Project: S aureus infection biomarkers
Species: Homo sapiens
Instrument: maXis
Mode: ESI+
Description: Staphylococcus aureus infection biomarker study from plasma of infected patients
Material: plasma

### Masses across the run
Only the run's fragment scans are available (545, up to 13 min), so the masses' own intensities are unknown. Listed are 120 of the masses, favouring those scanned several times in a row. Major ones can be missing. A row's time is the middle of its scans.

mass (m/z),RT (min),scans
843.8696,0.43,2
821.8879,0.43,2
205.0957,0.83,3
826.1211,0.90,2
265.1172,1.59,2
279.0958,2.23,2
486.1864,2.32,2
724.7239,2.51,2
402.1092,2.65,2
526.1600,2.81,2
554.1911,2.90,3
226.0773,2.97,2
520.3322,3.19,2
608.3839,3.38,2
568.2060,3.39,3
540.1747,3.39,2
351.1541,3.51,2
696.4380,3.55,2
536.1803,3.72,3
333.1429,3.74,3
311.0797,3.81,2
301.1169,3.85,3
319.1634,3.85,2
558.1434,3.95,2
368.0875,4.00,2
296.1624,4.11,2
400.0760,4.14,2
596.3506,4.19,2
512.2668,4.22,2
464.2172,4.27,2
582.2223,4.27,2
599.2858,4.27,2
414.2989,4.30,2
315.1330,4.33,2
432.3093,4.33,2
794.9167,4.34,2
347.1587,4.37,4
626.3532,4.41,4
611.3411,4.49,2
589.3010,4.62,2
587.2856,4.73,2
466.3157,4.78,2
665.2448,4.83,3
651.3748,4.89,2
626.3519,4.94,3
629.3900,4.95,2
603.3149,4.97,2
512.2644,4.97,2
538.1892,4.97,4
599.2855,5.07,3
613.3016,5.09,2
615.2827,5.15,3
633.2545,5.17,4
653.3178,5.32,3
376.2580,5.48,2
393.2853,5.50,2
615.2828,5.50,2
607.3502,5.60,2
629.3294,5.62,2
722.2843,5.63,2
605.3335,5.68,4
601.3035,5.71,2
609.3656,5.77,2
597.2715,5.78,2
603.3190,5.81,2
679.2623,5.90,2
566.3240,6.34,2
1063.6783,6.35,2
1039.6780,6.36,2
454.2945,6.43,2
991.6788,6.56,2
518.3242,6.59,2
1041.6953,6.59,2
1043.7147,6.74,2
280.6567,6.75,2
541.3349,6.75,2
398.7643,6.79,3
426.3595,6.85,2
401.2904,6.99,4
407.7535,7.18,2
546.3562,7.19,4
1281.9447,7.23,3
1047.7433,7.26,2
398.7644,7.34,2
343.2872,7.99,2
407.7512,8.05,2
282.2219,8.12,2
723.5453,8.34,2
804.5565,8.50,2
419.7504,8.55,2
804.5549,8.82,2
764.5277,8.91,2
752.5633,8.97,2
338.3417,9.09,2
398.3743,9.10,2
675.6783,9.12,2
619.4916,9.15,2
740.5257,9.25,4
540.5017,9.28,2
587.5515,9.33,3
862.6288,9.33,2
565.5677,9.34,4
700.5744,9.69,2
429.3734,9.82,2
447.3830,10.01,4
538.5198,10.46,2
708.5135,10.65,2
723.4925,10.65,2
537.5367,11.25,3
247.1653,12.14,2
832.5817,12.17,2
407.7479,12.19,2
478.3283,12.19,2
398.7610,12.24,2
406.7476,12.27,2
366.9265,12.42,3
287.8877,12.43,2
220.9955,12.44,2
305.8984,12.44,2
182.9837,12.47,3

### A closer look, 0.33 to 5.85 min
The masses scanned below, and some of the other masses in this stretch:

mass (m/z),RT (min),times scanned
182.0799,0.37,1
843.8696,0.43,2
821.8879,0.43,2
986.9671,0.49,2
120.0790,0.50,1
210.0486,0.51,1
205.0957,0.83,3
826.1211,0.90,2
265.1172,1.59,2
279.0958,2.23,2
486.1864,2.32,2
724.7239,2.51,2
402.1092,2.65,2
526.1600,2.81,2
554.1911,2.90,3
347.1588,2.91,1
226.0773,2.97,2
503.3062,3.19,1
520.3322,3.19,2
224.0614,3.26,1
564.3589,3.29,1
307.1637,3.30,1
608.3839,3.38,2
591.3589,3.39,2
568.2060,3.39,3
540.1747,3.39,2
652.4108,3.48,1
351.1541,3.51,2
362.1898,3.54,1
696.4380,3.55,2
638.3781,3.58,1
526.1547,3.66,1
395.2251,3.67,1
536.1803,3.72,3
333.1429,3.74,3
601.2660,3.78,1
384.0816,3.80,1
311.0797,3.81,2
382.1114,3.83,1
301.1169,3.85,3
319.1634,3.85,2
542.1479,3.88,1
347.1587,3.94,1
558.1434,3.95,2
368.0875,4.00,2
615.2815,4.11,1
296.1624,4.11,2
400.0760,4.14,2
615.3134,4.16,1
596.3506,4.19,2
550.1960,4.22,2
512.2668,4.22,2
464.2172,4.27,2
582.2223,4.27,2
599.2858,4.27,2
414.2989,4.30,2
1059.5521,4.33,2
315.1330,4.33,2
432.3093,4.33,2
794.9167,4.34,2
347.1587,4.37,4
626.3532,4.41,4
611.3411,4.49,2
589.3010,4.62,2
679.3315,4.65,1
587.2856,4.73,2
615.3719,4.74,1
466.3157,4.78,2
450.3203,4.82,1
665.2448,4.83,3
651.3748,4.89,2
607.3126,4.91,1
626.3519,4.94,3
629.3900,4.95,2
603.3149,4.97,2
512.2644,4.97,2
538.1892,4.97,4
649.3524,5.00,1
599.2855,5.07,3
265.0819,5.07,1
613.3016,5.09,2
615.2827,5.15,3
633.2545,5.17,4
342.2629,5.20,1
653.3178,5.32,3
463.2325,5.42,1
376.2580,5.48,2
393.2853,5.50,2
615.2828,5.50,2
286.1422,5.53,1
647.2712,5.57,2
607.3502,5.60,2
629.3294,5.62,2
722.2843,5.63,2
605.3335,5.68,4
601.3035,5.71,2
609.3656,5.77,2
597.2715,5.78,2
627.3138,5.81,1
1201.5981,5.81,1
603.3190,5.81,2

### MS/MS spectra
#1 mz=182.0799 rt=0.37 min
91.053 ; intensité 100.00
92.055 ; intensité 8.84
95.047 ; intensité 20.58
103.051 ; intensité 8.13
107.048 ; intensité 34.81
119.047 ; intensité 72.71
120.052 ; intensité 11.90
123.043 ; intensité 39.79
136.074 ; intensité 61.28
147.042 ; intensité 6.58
C9H11NO3, seen as [M+H]+; assigned to Tyrosine, NC(Cc1ccc(O)cc1)C(=O)O.
Chance of each structure for C9H11NO3 [M+H]+: Tyrosine, NC(Cc1ccc(O)cc1)C(=O)O, p=0.91 | something else, p=0.09

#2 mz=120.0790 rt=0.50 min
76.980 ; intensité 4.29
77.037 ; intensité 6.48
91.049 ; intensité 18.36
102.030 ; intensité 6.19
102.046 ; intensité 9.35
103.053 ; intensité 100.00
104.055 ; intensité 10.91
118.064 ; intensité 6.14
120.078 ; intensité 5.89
Composition C8H10N+; not identified further.

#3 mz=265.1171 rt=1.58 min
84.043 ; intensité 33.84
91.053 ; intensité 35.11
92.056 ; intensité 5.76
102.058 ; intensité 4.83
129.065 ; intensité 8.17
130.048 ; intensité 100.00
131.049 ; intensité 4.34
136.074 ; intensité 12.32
C13H16N2O4, seen as [M+H]+; assigned to Phenylacetylglutamine, NC(=O)CCC(NC(=O)Cc1ccccc1)C(=O)O. Class: Carboxylic acids and derivatives.
Chance of each structure for C13H16N2O4 [M+H]+: Phenylacetylglutamine, NC(=O)CCC(NC(=O)Cc1ccccc1)C(=O)O, p=0.90 | something else, p=0.10

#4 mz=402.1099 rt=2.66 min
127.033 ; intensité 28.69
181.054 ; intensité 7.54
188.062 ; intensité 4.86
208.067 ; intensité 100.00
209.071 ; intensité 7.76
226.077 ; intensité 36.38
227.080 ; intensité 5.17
C16H18F2N3O7+; most likely C16H17F2N3O7 as [M+H]+. No structure assigned.
Chance of each structure for C16H17F2N3O7 [M+H]+: O=C(O)C1OC(OC(Cn2cncn2)c2ccc(F)cc2F)C(O)C(O)C1O (in silico), p=0.22 | something else, p=0.78

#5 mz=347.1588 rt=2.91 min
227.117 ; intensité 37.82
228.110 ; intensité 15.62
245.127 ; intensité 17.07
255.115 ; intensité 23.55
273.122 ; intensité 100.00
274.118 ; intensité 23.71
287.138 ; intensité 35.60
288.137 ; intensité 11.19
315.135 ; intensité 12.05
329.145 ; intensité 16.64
C18H23N2O5+; most likely C18H22N2O5 as [M+H]+. No structure assigned.

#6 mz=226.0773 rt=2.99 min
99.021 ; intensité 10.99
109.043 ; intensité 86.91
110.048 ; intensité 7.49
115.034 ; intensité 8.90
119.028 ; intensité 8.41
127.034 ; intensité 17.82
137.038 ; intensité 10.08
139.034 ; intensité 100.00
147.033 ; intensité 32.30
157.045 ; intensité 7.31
C10H10F2N3O+; most likely C10H9F2N3O as [M+H]+. No structure assigned.
Chance of each structure for C10H9F2N3O [M+H]+: 1-(2,4-difluorophenyl)-2-(1,2,4-triazol-1-yl)ethanol, OC(Cn1cncn1)c1ccc(F)cc1F, p=0.43 | OC(Cn1cncn1)c1c(F)cccc1F (in silico), p=0.05 | something else, p=0.52

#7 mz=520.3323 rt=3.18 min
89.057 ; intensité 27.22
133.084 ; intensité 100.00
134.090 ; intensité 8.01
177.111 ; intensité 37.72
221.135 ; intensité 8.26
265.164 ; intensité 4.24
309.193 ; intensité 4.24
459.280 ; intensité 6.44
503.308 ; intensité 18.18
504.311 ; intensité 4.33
C22H46O12, seen as [M+NH4]+; assigned to undecaethylene glycol, OCCOCCOCCOCCOCCOCCOCCOCCOCCOCCOCCO.
Chance of each structure for C22H46O12 [M+NH4]+: undecaethylene glycol, OCCOCCOCCOCCOCCOCCOCCOCCOCCOCCOCCO, p=0.92 | something else, p=0.08

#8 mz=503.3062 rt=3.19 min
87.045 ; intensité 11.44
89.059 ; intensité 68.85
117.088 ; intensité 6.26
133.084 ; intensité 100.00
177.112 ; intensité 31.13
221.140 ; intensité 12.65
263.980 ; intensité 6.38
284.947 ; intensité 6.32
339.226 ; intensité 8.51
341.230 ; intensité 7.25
Appears at about the same time as scan 7, and the two masses fit one molecule, C22H46O12, as [M+NH4]+ there and [M+H]+ here. [M+H]+ of C22H46O12, probably undecaethylene glycol, OCCOCCOCCOCCOCCOCCOCCOCCOCCOCCOCCO.
Chance of each structure for C22H46O12 [M+H]+: undecaethylene glycol, OCCOCCOCCOCCOCCOCCOCCOCCOCCOCCOCCO, p=0.83 | something else, p=0.17

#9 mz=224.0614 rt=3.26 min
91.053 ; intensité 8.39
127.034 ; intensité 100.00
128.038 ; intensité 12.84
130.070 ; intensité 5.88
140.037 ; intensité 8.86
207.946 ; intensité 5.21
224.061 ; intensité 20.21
Tentatively 1-(2,4-difluorophenyl)-2-(1,2,4-triazol-1-yl)ethanone, O=C(Cn1cncn1)c1ccc(F)cc1F (C10H7F2N3O, [M+H]+).
Chance of each structure for C10H7F2N3O [M+H]+: 1-(2,4-difluorophenyl)-2-(1,2,4-triazol-1-yl)ethanone, O=C(Cn1cncn1)c1ccc(F)cc1F, p=0.53 | something else, p=0.47

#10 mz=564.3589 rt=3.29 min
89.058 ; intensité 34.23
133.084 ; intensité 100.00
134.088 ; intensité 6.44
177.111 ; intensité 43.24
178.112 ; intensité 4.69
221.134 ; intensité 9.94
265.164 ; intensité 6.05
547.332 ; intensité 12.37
C24H50O13, seen as [M+NH4]+; assigned to dodecaethylene glycol, OCCOCCOCCOCCOCCOCCOCCOCCOCCOCCOCCOCCO.
Chance of each structure for C24H50O13 [M+NH4]+: dodecaethylene glycol, OCCOCCOCCOCCOCCOCCOCCOCCOCCOCCOCCOCCO, p=0.94 | something else, p=0.06

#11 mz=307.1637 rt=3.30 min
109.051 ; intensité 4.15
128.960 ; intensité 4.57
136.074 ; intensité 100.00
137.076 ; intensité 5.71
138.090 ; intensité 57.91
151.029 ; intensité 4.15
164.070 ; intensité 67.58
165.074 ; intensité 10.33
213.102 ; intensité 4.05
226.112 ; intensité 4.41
Composition C16H23N2O4+; not identified further.

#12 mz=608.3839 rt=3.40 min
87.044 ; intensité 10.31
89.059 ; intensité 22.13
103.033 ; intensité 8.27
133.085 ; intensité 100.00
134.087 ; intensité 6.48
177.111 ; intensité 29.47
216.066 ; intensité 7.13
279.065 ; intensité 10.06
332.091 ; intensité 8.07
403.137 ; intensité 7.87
C26H54O14, seen as [M+NH4]+; assigned to HO-PEG13-OH, OCCOCCOCCOCCOCCOCCOCCOCCOCCOCCOCCOCCOCCO. Class: Organooxygen compounds.
Chance of each structure for C26H54O14 [M+NH4]+: HO-PEG13-OH, OCCOCCOCCOCCOCCOCCOCCOCCOCCOCCOCCOCCOCCO, p=1.00 | something else, p=0.00

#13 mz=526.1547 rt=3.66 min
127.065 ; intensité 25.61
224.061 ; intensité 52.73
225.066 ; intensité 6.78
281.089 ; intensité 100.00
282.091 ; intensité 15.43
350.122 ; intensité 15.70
Losses from the precursor: C6H8O6 to 350.122. C22H23F3N5O7+; most likely C22H22F3N5O7 as [M+H]+. No structure assigned.
Chance of each structure for C22H22F3N5O7 [M+H]+: CC(c1ncncc1F)C(Cn1cncn1)(OC1OC(C(=O)O)C(O)C(O)C1O)c1ccc(F)cc1F (in silico), p=0.18 | something else, p=0.82

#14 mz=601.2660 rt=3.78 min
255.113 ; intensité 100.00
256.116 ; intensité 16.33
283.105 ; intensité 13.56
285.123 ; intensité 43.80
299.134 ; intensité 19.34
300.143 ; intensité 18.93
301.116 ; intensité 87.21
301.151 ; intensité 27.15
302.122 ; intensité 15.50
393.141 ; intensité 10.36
C33H37N4O7+; most likely C33H36N4O7 as [M+H]+. No structure assigned. Class: Tetrapyrroles and derivatives.

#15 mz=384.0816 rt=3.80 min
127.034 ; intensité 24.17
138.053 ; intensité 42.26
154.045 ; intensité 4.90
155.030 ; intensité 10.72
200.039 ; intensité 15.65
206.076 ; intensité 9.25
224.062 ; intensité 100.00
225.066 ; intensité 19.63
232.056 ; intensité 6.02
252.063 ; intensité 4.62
Tentatively Pantoprazole, COc1ccnc(CS(=O)c2nc3cc(OC(F)F)ccc3[nH]2)c1OC (C16H15F2N3O4S, [M+H]+).
Chance of each structure for C16H15F2N3O4S [M+H]+: Pantoprazole, COc1ccnc(CS(=O)c2nc3cc(OC(F)F)ccc3[nH]2)c1OC, p=0.66 | COc1ccnc(CS(=O)c2nc3ccc(C(O)(F)F)cc3[nH]2)c1OC, p=0.06 | COc1ccnc(CS(=O)n2cnc3cc(OC(F)F)ccc32)c1OC, p=0.03 | something else, p=0.25

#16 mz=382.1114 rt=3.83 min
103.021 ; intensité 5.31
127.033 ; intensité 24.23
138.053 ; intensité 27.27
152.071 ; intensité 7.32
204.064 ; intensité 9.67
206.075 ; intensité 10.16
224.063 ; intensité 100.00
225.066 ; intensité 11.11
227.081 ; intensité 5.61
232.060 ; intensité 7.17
C16H15F3N5O3+; most likely C16H14F3N5O3 as [M+H]+. No structure assigned.

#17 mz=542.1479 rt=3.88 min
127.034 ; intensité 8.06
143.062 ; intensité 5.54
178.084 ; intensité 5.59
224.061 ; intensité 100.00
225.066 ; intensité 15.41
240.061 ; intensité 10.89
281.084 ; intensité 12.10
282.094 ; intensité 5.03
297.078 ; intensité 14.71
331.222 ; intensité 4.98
C22H23F3N5O8+; most likely C22H22F3N5O8 as [M+H]+. No structure assigned.
Chance of each structure for C22H22F3N5O8 [M+H]+: CC(c1nc(OC2OC(C(=O)O)C(O)C(O)C2O)ncc1F)C(O)(Cn1cncn1)c1ccc(F)cc1F, p=0.29 | CC(c1ncnc(OC2OC(C(=O)O)C(O)C(O)C2O)c1F)C(O)(Cn1cncn1)c1ccc(F)cc1F, p=0.22 | something else, p=0.49

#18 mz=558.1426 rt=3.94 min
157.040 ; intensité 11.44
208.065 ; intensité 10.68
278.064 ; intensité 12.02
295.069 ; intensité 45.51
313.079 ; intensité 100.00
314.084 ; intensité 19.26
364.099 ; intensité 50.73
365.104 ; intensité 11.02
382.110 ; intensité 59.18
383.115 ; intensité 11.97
Losses from the precursor: C6H8O6 to 382.110. Ion formula probably C22H23F3N5O9+.

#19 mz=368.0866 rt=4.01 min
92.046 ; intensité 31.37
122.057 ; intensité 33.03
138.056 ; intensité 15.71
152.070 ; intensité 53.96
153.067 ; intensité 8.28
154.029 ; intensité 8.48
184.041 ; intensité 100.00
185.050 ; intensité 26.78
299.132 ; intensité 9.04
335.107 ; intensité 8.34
C16H15F2N3O3S, seen as [M+H]+; assigned to Pantoprazole sulfide, COc1ccnc(CSc2nc3ccc(OC(F)F)cc3[nH]2)c1OC.
Chance of each structure for C16H15F2N3O3S [M+H]+: Pantoprazole sulfide, COc1ccnc(CSc2nc3ccc(OC(F)F)cc3[nH]2)c1OC, p=0.91 | something else, p=0.09

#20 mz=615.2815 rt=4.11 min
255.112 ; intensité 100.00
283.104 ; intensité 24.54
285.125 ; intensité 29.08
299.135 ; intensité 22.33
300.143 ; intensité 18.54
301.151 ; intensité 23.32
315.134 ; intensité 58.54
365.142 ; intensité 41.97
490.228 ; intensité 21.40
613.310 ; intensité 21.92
C34H39N4O7+; most likely C34H38N4O7 as [M+H]+. No structure assigned.

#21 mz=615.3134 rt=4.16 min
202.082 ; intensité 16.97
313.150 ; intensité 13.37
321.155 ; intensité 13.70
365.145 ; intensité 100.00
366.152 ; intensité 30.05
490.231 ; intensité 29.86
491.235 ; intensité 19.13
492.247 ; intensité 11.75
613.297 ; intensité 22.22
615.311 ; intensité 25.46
Tentatively Urobilinogen, CCC1=C(C)C(Cc2[nH]c(Cc3[nH]c(CC4NC(=O)C(C)=C4CC)c(C)c3CCC(=O)O)c(CCC(=O)O)c2C)NC1=O (C33H44N4O6, [M+Na]+). Class: Tetrapyrroles and derivatives.
Chance of each structure for C33H44N4O6 [M+Na]+: Urobilinogen, CCC1=C(C)C(Cc2[nH]c(Cc3[nH]c(CC4NC(=O)C(C)=C4CC)c(C)c3CCC(=O)O)c(CCC(=O)O)c2C)NC1=O, p=0.60 | CCC1=C(C)C(Cc2[nH]c(Cc3[nH]c(CC4NC(=O)C(CC)=C4C)c(C)c3CCC(=O)O)c(CCC(=O)O)c2C)NC1=O, p=0.05 | something else, p=0.35

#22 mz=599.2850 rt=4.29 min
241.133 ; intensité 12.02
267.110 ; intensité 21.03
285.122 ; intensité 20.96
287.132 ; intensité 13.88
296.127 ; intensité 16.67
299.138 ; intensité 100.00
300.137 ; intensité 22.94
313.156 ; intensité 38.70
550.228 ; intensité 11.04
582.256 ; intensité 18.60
C34H39N4O6+; most likely C34H38N4O6 as [M+H]+. No structure assigned. Class: Tetrapyrroles and derivatives.

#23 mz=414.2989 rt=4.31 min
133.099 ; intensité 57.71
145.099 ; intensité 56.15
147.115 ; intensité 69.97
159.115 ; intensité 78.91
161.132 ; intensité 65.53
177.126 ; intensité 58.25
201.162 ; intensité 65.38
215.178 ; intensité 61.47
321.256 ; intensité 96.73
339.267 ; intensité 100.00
Composition C26H40NO3+; not identified further. Possibly formed in the source.

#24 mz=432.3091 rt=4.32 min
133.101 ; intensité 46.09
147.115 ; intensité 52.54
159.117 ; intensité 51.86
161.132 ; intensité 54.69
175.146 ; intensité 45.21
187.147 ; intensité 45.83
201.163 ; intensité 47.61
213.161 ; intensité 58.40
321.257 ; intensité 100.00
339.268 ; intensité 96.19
Ion formula probably C26H42NO4+.
Chance of each structure for C26H43NO5 [M+H-H2O]+: Glycoursodeoxycholic acid, CC(CCC(=O)NCC(=O)O)C1CCC2C3C(O)CC4CC(O)CCC4(C)C3CCC12C, p=0.08 | Glycohyodeoxycholic acid, CC(CCC(=O)NCC(=O)O)C1CCC2C3CC(O)C4CC(O)CCC4(C)C3CCC12C, p=0.04 | something else, p=0.88

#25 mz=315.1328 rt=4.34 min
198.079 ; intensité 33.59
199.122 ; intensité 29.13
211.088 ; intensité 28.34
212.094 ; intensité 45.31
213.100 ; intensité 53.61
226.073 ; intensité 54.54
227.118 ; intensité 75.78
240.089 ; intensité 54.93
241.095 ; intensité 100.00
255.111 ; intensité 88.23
C17H19N2O4+; most likely C17H18N2O4 as [M+H]+. No structure assigned.

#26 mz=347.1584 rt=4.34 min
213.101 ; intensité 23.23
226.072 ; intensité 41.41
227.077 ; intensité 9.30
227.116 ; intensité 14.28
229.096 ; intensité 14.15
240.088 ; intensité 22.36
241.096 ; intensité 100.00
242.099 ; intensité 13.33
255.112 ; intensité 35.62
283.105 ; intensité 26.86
C18H23N2O5+; most likely C18H22N2O5 as [M+H]+. No structure assigned.

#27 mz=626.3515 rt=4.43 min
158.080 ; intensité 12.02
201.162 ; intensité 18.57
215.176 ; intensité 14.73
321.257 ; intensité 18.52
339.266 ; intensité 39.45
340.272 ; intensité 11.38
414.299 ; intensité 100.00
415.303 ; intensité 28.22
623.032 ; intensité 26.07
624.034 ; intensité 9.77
C32H52NO11+; most likely C32H51NO11 as [M+H]+. No structure assigned.
Chance of each structure for C32H51NO11 [M+H]+: Glycochenodeoxycholic acid 3-glucuronide, CC(CCC(=O)NCC(=O)O)C1CCC2C3C(O)CC4CC(OC5OC(C(=O)O)C(O)C(O)C5O)CCC4(C)C3CCC12C, p=0.23 | CC(CCC(=O)NCC(=O)O)C1CCC2C3CCC4CC(OC5OC(C(=O)O)C(O)C(O)C5O)CCC4(C)C3CC(O)C12C (in silico), p=0.13 | something else, p=0.64

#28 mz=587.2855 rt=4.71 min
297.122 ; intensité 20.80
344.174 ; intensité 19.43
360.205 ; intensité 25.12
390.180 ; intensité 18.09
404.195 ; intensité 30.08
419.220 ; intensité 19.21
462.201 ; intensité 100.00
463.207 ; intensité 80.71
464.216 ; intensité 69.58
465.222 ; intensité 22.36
Ion formula probably C33H39N4O6+.
Chance of each structure for C33H38N4O6 [M+H]+: C=CC1=C(C)C(=O)NC1=CC1=NC(=Cc2[nH]c(CC3NC(=O)C(CC)=C3C)c(C)c2CCC(=O)O)C(CCC(=O)O)=C1C (in silico), p=0.10 | something else, p=0.90

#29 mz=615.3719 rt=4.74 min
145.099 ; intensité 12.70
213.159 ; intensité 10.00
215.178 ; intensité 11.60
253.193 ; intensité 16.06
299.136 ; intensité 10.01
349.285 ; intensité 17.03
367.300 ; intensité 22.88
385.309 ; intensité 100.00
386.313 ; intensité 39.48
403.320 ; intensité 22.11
C32H55O11+; most likely C32H54O11 as [M+H]+. No structure assigned. Class: Steroids and steroid derivatives.

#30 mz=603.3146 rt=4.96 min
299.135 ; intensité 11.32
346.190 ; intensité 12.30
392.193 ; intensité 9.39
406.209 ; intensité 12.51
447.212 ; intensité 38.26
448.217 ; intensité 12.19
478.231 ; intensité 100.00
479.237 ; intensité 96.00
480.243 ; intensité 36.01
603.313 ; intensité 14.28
C34H43N4O6+; most likely C34H42N4O6 as [M+H]+. No structure assigned.

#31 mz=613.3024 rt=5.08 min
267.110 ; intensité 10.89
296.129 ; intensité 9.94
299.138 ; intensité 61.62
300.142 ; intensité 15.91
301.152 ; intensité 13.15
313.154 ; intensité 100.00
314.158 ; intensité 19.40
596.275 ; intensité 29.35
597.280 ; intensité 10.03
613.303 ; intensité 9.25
C35H41N4O6+; most likely C35H40N4O6 as [M+H]+. No structure assigned.
Chance of each structure for C35H40N4O6 [M+H]+: C=CC1=C(C)C(=Cc2[nH]c(CC3N=C(C=C4NC(=O)C(C)=C4C=C)C(C)=C3CCC(=O)OC)c(CCC(=O)OC)c2C)NC1=O (in silico), p=0.13 | something else, p=0.87

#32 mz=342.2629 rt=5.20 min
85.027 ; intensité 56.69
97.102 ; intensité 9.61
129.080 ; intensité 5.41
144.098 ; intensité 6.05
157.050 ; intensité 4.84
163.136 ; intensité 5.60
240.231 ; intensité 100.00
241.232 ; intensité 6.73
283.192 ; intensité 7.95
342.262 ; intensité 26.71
Composition C19H36NO4+; not identified further.

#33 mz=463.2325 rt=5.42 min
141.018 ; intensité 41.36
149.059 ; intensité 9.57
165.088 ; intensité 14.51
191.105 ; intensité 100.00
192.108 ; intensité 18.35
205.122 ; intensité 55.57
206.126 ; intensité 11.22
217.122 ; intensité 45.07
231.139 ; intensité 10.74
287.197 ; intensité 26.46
Composition C25H35O8+; not identified further.

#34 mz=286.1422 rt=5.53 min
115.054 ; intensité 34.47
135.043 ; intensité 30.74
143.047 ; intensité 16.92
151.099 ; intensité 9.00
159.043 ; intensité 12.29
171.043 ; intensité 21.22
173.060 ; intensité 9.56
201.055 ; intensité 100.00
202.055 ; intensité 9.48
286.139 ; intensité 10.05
Composition C17H20NO3+; not identified further. A better scan would help confirm this.

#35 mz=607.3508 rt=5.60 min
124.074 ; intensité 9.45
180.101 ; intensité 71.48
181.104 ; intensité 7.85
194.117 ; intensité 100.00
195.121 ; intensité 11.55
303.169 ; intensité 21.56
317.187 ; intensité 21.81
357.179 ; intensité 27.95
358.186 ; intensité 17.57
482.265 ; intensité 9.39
C34H47N4O6+; most likely C34H46N4O6 as [M+H]+. No structure assigned. Class: Tetrapyrroles and derivatives.

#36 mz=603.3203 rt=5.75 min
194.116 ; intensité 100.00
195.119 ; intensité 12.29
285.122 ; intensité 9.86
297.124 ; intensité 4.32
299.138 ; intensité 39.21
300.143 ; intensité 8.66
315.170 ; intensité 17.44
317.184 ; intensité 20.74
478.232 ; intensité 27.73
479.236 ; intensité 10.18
C34H43N4O6+; most likely C34H42N4O6 as [M+H]+. No structure assigned.

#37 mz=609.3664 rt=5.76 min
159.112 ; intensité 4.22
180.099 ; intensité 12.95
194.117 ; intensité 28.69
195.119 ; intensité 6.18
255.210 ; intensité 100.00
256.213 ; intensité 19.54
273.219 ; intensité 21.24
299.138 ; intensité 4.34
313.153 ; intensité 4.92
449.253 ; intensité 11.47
C33H53O10+; most likely C33H52O10 as [M+H]+. No structure assigned.

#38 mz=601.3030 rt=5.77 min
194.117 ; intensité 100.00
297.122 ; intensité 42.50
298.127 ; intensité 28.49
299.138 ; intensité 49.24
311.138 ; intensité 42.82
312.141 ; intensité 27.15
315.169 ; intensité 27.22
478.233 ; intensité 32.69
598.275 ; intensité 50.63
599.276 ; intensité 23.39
C34H41N4O6+; most likely C34H40N4O6 as [M+H]+. No structure assigned.

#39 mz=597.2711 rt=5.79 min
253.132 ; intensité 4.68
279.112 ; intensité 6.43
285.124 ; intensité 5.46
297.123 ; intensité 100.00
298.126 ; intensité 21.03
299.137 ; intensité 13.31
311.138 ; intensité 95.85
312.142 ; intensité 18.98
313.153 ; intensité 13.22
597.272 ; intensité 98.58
C34H37N4O6+; most likely C34H36N4O6 as [M+H]+. No structure assigned.
Chance of each structure for C34H36N4O6 [M+H]+: C=CC1=C(C)C(C=c2[nH]c(=Cc3[nH]c(C=C4NC(=O)C(C)=C4C=C)c(C)c3CCC(=O)O)c(CCC(=O)OC)c2C)=NC1=O (in silico), p=0.05 | C=CC1=C(C)C(C=c2[nH]c(=Cc3[nH]c(C=C4NC(=O)C(C)=C4C=C)c(C)c3CCC(=O)OC)c(CCC(=O)O)c2C)=NC1=O (in silico), p=0.05 | something else, p=0.90

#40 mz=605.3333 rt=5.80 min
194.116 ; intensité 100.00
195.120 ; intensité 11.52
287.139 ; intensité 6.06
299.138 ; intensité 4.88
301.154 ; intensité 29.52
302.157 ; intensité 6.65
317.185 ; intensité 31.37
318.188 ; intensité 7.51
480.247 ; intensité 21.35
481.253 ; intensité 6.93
C34H45N4O6+; most likely C34H44N4O6 as [M+H]+. No structure assigned.

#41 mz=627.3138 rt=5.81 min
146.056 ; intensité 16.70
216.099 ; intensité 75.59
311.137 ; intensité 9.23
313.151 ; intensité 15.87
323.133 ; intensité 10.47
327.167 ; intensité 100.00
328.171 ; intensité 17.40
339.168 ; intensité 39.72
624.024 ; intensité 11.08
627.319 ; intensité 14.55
C34H44N4NaO6+; most likely C34H44N4O6 as [M+Na]+. No structure assigned. Another ion of the same compound would help confirm this.

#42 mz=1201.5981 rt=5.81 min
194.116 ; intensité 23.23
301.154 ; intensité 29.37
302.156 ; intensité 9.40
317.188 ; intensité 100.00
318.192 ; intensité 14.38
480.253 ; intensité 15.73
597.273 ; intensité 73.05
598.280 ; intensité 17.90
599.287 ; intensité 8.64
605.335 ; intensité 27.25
C68H81N8O12+; most likely C34H40N4O6 as [2M+H]+. No structure assigned. Another ion of the same compound would help confirm this.

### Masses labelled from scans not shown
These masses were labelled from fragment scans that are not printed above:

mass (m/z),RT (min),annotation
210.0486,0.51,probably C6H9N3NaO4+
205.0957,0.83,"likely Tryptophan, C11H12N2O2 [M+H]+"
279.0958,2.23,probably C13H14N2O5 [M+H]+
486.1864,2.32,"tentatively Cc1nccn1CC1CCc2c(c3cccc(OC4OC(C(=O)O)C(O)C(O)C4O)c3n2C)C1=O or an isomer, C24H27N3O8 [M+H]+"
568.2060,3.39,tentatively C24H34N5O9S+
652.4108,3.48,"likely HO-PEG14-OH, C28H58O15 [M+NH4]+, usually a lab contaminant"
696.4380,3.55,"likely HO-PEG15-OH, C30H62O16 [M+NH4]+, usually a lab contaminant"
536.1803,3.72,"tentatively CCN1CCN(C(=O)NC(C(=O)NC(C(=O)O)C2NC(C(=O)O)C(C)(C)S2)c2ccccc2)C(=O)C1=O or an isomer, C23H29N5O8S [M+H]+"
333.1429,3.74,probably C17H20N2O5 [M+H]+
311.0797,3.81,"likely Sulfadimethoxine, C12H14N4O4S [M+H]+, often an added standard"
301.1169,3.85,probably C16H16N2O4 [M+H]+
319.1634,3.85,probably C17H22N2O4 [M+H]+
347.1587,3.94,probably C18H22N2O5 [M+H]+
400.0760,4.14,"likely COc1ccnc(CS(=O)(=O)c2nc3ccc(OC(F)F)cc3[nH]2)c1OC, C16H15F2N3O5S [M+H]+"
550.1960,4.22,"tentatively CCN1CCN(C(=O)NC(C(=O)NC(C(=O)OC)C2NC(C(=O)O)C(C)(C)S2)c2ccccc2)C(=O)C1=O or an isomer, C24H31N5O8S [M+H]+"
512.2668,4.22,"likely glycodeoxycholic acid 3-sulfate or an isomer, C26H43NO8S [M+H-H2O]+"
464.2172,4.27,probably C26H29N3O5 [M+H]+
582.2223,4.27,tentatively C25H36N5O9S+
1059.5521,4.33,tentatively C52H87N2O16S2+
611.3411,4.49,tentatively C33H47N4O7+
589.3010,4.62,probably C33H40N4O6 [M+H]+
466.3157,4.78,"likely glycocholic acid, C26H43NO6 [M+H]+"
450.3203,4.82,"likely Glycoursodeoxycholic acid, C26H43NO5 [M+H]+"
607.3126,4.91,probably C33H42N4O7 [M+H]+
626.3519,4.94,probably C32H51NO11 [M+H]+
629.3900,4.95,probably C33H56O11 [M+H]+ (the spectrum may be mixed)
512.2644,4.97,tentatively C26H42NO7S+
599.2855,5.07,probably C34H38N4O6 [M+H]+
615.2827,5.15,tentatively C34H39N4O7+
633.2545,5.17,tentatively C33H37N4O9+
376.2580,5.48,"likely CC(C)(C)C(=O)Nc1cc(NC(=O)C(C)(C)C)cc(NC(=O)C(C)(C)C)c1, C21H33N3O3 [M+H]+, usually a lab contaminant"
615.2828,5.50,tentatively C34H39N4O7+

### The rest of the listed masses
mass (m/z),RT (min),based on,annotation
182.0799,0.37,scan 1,"Tyrosine, C9H11NO3 [M+H]+"
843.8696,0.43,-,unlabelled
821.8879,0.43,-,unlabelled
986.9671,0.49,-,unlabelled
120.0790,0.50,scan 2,C8H10N+
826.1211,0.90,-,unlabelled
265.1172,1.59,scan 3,"Phenylacetylglutamine, C13H16N2O4 [M+H]+"
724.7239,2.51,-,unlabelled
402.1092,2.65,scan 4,probably C16H17F2N3O7 [M+H]+
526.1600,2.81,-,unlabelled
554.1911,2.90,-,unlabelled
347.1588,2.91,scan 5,probably C18H22N2O5 [M+H]+
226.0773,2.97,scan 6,probably C10H9F2N3O [M+H]+
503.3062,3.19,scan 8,"likely undecaethylene glycol, C22H46O12 [M+H]+, usually a lab contaminant"
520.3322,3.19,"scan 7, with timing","probably [M+NH4]+ of the molecule that gives 503.3062 (likely undecaethylene glycol), usually a lab contaminant"
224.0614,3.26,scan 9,"tentatively 1-(2,4-difluorophenyl)-2-(1,2,4-triazol-1-yl)ethanone, C10H7F2N3O [M+H]+"
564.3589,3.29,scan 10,"dodecaethylene glycol, C24H50O13 [M+NH4]+, usually a lab contaminant"
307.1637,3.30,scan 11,C16H23N2O4+
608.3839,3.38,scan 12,"HO-PEG13-OH, C26H54O14 [M+NH4]+, usually a lab contaminant"
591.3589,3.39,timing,"probably [M+H]+ of the molecule that gives 608.3839 (HO-PEG13-OH), usually a lab contaminant"
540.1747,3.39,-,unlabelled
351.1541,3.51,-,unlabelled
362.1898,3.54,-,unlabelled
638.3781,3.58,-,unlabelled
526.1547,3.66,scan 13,probably C22H22F3N5O7 [M+H]+
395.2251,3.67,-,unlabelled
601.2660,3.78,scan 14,probably C33H36N4O7 [M+H]+
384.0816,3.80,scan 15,"tentatively Pantoprazole, C16H15F2N3O4S [M+H]+"
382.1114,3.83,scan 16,probably C16H14F3N5O3 [M+H]+
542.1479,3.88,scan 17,probably C22H22F3N5O8 [M+H]+
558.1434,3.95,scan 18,tentatively C22H23F3N5O9+
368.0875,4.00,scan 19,"Pantoprazole sulfide, C16H15F2N3O3S [M+H]+"
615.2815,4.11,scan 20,probably C34H38N4O7 [M+H]+
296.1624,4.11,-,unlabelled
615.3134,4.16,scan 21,"tentatively Urobilinogen, C33H44N4O6 [M+Na]+"
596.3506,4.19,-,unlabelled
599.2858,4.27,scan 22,probably C34H38N4O6 [M+H]+
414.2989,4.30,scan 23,C26H40NO3+
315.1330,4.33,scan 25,probably C17H18N2O4 [M+H]+
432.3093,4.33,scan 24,tentatively C26H42NO4+
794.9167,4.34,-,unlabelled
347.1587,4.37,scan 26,probably C18H22N2O5 [M+H]+
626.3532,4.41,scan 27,probably C32H51NO11 [M+H]+
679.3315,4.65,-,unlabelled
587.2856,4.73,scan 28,tentatively C33H39N4O6+
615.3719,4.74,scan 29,probably C32H54O11 [M+H]+
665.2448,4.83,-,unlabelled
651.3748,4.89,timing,probably [M+Na]+ of the molecule that gives 629.3900 (C33H56O11)
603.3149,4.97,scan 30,probably C34H42N4O6 [M+H]+
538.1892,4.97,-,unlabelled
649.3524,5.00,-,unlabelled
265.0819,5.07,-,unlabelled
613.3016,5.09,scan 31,probably C35H40N4O6 [M+H]+
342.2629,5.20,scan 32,C19H36NO4+
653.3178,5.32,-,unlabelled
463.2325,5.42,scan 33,C25H35O8+
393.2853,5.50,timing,"probably [M+NH4]+ of the molecule that gives 376.2580 (C21H33N3O3), usually a lab contaminant"
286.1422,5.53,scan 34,probably C17H20NO3+
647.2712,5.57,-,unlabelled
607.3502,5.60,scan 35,probably C34H46N4O6 [M+H]+
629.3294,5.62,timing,probably [M+Na]+ of the molecule that gives 607.3502 (C34H46N4O6)
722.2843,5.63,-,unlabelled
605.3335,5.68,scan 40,probably C34H44N4O6 [M+H]+
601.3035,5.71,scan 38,probably C34H40N4O6 [M+H]+
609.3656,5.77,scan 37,probably C33H52O10 [M+H]+
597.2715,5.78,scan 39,probably C34H36N4O6 [M+H]+
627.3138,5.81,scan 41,probably C34H44N4O6 [M+Na]+
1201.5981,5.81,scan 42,probably C34H40N4O6 [2M+H]+
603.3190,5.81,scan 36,probably C34H42N4O6 [M+H]+

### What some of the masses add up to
- At 3.19 min, 2 masses probably come from one molecule, likely undecaethylene glycol (C22H46O12), usually a lab contaminant: 503.3062 [M+H]+ and 520.3322 [M+NH4]+.
- At 3.38 min, 2 masses probably come from one molecule, HO-PEG13-OH (C26H54O14), usually a lab contaminant: 608.3839 [M+NH4]+ and 591.3589 [M+H]+.
- At 4.95 min, 2 masses probably come from one molecule, C33H56O11: 629.3900 [M+H]+ and 651.3748 [M+Na]+.
- At 5.48 min, 2 masses probably come from one molecule, likely CC(C)(C)C(=O)Nc1cc(NC(=O)C(C)(C)C)cc(NC(=O)C(C)(C)C)c1 (C21H33N3O3), usually a lab contaminant: 376.2580 [M+H]+ and 393.2853 [M+NH4]+.
- At 5.60 min, 2 masses probably come from one molecule, C34H46N4O6: 607.3502 [M+H]+ and 629.3294 [M+Na]+.